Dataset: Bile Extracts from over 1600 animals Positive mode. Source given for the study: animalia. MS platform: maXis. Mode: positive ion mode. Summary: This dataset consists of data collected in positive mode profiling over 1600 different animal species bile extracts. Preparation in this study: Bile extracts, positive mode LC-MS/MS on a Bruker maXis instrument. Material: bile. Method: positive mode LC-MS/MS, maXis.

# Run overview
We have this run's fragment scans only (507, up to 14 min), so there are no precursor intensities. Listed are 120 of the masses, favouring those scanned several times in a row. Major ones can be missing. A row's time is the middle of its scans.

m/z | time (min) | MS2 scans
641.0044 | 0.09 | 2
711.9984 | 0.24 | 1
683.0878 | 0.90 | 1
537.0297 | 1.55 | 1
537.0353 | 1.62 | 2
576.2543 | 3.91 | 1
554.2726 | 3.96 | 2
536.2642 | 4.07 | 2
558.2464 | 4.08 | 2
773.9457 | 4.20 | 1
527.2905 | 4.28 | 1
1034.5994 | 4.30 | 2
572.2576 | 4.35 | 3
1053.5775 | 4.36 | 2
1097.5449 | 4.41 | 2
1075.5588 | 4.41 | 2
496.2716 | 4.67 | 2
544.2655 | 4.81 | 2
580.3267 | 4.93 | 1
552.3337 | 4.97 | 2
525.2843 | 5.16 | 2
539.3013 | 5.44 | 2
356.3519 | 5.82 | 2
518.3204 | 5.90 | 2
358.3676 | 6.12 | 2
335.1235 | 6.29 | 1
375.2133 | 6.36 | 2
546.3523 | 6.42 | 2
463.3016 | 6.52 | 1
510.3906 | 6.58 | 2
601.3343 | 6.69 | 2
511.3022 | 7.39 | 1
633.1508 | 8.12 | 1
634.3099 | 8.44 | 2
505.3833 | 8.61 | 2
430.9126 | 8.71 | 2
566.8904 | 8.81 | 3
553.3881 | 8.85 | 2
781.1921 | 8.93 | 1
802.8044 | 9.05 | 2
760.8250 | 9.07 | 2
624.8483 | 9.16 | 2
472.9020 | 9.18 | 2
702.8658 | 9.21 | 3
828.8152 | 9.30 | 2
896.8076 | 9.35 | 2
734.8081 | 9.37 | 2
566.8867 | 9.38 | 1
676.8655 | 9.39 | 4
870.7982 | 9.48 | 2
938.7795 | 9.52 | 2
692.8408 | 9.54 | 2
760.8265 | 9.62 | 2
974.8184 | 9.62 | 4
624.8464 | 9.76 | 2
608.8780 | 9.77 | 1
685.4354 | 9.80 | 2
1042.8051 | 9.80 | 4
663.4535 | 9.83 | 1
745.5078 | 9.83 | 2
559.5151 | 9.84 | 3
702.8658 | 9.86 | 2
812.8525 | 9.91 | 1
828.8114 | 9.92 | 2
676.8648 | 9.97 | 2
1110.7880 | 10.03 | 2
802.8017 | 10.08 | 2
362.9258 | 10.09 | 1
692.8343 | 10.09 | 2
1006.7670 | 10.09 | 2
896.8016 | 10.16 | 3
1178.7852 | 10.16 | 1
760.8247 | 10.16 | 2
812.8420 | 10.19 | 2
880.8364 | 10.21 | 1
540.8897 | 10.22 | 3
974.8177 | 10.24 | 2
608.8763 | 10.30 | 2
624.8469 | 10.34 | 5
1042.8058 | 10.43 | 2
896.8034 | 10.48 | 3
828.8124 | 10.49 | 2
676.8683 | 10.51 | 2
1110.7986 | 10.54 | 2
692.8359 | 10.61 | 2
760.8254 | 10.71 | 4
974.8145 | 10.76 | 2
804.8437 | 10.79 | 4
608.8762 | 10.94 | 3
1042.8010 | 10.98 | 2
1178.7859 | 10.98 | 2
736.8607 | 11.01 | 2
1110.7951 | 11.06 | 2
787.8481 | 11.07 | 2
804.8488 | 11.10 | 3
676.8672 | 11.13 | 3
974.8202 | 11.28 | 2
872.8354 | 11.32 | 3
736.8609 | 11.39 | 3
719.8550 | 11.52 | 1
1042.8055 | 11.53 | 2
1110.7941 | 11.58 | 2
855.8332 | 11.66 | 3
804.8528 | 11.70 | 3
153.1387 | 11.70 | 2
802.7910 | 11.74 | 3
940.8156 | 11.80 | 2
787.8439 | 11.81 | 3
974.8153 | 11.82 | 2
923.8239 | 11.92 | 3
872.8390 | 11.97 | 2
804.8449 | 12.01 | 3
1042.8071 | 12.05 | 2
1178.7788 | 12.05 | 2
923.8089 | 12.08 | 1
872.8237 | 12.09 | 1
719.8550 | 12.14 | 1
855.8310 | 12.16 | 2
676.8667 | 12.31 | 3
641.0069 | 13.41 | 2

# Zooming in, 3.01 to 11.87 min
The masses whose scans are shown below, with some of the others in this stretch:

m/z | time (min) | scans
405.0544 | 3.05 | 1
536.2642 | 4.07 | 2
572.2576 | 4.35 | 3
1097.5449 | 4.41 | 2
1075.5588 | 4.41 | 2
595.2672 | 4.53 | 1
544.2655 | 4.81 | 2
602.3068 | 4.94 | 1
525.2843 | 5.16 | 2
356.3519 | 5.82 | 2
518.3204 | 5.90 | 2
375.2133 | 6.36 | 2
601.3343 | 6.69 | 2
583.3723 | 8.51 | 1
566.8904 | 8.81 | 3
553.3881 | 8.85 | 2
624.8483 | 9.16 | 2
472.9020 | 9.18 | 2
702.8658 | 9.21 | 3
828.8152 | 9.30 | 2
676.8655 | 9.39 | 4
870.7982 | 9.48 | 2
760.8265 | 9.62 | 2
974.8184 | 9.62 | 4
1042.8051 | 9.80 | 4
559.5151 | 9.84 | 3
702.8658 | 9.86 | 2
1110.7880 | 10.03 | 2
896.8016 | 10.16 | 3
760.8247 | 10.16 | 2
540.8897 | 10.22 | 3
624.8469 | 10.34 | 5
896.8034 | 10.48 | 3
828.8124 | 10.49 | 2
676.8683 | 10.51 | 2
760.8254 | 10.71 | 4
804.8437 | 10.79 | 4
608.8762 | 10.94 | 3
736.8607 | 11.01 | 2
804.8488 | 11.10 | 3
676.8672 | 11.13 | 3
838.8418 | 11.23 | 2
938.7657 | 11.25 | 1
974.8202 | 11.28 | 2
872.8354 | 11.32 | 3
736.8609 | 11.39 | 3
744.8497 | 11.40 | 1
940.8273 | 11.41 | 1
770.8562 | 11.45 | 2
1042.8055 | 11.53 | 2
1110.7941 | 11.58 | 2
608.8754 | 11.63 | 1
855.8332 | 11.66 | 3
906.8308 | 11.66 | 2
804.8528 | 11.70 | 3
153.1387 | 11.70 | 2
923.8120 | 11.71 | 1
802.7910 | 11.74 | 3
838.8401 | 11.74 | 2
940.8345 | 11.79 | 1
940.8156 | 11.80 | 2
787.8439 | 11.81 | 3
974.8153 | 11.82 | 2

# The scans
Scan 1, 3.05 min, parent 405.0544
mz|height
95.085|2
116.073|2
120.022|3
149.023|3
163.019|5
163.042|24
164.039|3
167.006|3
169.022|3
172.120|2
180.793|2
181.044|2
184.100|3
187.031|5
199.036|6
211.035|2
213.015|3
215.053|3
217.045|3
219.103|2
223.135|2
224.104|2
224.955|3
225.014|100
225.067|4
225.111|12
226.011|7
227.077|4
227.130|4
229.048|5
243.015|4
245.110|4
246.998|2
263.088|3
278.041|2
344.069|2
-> Tentative formulas, best first: C9H19N4O10P2+, score 0.12.

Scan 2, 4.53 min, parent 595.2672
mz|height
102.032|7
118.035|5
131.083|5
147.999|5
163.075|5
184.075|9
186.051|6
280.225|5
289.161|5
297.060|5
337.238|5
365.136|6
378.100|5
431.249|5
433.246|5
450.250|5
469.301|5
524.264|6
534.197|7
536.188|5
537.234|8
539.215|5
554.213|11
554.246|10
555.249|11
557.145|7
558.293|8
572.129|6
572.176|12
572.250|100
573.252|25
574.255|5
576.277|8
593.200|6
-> The ion is C29H48KO8S+. This ion alone may not settle the call. Some main peaks are unassigned, so the spectrum may be mixed.

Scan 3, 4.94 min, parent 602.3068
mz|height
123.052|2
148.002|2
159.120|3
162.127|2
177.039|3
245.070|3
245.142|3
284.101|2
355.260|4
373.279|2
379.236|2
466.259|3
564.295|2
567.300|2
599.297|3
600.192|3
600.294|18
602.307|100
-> Tentative formulas, best first: C31H49NNaO7S+, score 0.09.

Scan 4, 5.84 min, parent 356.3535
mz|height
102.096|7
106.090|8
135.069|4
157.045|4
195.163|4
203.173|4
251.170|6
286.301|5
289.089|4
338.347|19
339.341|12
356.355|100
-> Ion formula probably C22H46NO2+. This scan alone may not settle the call.

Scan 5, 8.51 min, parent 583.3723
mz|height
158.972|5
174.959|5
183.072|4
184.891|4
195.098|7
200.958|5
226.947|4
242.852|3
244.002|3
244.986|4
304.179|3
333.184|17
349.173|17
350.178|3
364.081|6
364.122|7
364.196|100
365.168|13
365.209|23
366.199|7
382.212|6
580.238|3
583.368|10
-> Ion formula probably C32H57KNaO5+. This ion alone may not settle the call.
Assigned peaks:
  195.098: C9H16NaO3+
  333.184: C18H30KO3+
  349.173: C16H31KNaO4+
  583.368: C32H57KNaO5+ precursor

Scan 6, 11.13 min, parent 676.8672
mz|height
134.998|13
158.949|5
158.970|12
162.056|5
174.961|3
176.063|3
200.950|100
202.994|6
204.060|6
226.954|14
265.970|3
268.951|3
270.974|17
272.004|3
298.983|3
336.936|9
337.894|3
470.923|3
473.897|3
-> Likely inorganic or metal-containing ion.

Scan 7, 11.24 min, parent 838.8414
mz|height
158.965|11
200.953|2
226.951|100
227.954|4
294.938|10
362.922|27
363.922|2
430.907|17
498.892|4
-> Likely salt cluster ion.

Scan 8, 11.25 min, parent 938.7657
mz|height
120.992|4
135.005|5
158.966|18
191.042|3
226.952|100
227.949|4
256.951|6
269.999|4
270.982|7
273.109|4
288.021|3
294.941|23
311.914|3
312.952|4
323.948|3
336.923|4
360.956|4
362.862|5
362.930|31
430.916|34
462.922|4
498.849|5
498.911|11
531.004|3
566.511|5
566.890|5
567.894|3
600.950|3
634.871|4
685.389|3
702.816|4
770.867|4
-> Reads as salt cluster ion (C10H17O27P2Na10K2+).

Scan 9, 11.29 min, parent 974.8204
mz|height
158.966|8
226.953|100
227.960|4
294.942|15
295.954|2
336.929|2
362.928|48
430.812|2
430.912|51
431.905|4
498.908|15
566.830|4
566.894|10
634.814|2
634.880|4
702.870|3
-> Ion formula probably C63H108NO6+. This scan alone may not settle the call. Some main peaks are unassigned, so the spectrum may be mixed.

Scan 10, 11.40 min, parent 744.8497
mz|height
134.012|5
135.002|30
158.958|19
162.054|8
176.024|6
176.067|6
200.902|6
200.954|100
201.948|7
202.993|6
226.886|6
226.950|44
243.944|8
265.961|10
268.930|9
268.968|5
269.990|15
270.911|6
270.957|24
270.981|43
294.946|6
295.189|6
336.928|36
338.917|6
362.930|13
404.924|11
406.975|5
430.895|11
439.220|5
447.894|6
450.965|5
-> Reads as salt cluster ion (C9H11N2O22Na9K+).

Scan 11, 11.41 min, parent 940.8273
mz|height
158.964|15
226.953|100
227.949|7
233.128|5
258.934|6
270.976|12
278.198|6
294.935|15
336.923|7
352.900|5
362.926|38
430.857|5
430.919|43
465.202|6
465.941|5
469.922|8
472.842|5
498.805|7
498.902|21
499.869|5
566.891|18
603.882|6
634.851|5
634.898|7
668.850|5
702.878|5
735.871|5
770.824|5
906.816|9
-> Ion formula probably C60H110NO6+. This scan alone may not settle the call. Some main peaks are unassigned, so the spectrum may be mixed.

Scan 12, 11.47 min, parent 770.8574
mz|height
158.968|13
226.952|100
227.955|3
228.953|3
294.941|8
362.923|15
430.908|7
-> Reads as salt cluster ion (C11H7O18F6Na10+).

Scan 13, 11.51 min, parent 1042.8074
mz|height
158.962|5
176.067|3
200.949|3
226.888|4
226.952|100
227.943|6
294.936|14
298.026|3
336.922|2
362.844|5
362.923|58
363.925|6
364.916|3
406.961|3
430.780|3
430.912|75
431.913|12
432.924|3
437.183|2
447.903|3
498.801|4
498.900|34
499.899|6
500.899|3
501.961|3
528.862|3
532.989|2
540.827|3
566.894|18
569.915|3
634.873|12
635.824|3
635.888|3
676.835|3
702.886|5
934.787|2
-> Likely salt cluster ion.

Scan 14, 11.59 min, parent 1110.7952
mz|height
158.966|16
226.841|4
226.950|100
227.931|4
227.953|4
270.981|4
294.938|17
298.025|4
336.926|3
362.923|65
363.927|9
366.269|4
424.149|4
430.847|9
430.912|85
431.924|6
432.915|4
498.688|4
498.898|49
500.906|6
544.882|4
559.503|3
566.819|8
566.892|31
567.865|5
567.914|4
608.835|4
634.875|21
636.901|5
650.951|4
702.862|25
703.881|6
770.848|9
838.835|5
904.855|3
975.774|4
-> Likely salt cluster ion.

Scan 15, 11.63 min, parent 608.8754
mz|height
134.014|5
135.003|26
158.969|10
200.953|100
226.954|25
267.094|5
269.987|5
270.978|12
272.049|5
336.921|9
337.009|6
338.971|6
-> Likely inorganic or metal-containing ion.

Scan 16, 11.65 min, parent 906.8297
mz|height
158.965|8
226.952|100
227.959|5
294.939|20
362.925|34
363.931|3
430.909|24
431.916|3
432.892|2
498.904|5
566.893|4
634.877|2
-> Likely salt cluster ion.

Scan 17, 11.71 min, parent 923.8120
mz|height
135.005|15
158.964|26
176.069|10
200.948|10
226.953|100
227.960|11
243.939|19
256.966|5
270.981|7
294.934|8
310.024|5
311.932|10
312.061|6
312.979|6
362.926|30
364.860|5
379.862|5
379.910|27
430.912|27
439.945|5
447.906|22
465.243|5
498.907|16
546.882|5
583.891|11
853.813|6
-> Ion formula probably C60H107O6+. This ion alone may not settle the call. Some main peaks are unassigned, so the spectrum may be mixed.

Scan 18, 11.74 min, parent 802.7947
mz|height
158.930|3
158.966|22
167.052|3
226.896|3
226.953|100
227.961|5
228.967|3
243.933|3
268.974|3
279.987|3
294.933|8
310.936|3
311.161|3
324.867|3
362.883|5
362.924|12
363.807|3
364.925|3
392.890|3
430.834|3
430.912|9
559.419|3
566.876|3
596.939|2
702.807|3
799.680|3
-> Reads as salt cluster ion (C9H13O20Cl2Na11K+).

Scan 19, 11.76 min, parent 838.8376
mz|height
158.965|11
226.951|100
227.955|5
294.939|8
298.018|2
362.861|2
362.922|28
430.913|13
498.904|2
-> Likely salt cluster ion.

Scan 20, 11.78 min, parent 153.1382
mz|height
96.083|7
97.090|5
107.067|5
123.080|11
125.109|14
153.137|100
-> Ion formula probably C9H17N2+.

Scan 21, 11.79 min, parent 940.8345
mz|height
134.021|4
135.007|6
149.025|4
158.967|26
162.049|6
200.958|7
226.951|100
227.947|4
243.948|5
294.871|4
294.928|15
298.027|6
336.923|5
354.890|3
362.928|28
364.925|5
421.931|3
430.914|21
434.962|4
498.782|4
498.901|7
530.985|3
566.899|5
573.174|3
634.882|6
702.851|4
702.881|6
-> Ion formula probably C60H110NO6+. Some main peaks are unassigned, so the spectrum may be mixed.

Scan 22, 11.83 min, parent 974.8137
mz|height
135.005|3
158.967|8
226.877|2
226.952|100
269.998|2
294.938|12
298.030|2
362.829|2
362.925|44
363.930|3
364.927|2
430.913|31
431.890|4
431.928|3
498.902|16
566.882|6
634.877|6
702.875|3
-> Likely salt cluster ion.

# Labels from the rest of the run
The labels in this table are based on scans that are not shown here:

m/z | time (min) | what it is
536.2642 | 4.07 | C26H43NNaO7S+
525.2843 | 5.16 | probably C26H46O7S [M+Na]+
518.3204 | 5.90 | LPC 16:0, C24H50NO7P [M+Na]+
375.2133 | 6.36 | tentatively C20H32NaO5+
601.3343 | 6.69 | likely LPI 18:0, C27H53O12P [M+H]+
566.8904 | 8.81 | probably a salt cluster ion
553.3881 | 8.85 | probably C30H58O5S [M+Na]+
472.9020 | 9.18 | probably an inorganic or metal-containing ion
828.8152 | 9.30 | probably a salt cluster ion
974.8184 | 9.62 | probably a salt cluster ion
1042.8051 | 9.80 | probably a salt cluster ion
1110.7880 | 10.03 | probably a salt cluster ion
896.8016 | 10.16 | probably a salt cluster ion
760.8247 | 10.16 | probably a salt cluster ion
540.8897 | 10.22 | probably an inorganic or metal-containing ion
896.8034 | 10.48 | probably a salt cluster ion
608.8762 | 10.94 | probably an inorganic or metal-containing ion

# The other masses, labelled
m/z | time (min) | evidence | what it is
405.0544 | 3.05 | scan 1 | unknown
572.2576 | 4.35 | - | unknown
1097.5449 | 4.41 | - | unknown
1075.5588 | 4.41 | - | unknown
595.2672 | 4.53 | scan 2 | probably C29H48KO8S+ (the spectrum may be mixed)
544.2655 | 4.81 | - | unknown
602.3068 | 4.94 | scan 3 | unknown
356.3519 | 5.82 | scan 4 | tentatively C22H46NO2+
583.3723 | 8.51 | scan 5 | tentatively C32H57KNaO5+
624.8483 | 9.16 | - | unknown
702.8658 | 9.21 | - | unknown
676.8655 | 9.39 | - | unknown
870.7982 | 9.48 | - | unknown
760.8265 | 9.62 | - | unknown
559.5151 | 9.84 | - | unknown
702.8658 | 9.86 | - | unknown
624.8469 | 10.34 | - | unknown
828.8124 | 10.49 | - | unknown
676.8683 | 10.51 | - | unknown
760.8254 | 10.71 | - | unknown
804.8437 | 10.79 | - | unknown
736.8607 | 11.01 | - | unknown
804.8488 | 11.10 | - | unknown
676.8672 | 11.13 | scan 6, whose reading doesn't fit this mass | unknown
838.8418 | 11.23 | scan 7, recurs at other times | probably a salt cluster ion (perhaps background, or a peak's tail)
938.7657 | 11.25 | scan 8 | probably a salt cluster ion
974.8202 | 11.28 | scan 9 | tentatively C63H108NO6+ (the spectrum may be mixed)
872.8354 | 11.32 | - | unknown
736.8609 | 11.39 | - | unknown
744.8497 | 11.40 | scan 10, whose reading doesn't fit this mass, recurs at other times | unknown (perhaps background, or a peak's tail)
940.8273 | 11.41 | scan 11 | tentatively C60H110NO6+ (the spectrum may be mixed)
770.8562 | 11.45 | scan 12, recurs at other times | probably a salt cluster ion (perhaps background, or a peak's tail)
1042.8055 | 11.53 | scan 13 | probably a salt cluster ion
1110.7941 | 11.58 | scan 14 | probably a salt cluster ion
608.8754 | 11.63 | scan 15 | probably an inorganic or metal-containing ion
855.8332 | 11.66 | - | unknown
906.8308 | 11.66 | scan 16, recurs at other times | probably a salt cluster ion (perhaps background, or a peak's tail)
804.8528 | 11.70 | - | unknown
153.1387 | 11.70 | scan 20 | tentatively C9H17N2+
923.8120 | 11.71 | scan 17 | tentatively C60H107O6+ (the spectrum may be mixed)
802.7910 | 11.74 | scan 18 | probably a salt cluster ion
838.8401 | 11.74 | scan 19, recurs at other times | probably a salt cluster ion (perhaps background, or a peak's tail)
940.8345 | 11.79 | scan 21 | tentatively C60H110NO6+ (the spectrum may be mixed)
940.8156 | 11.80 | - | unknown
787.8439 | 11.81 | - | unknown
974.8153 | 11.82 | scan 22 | probably a salt cluster ion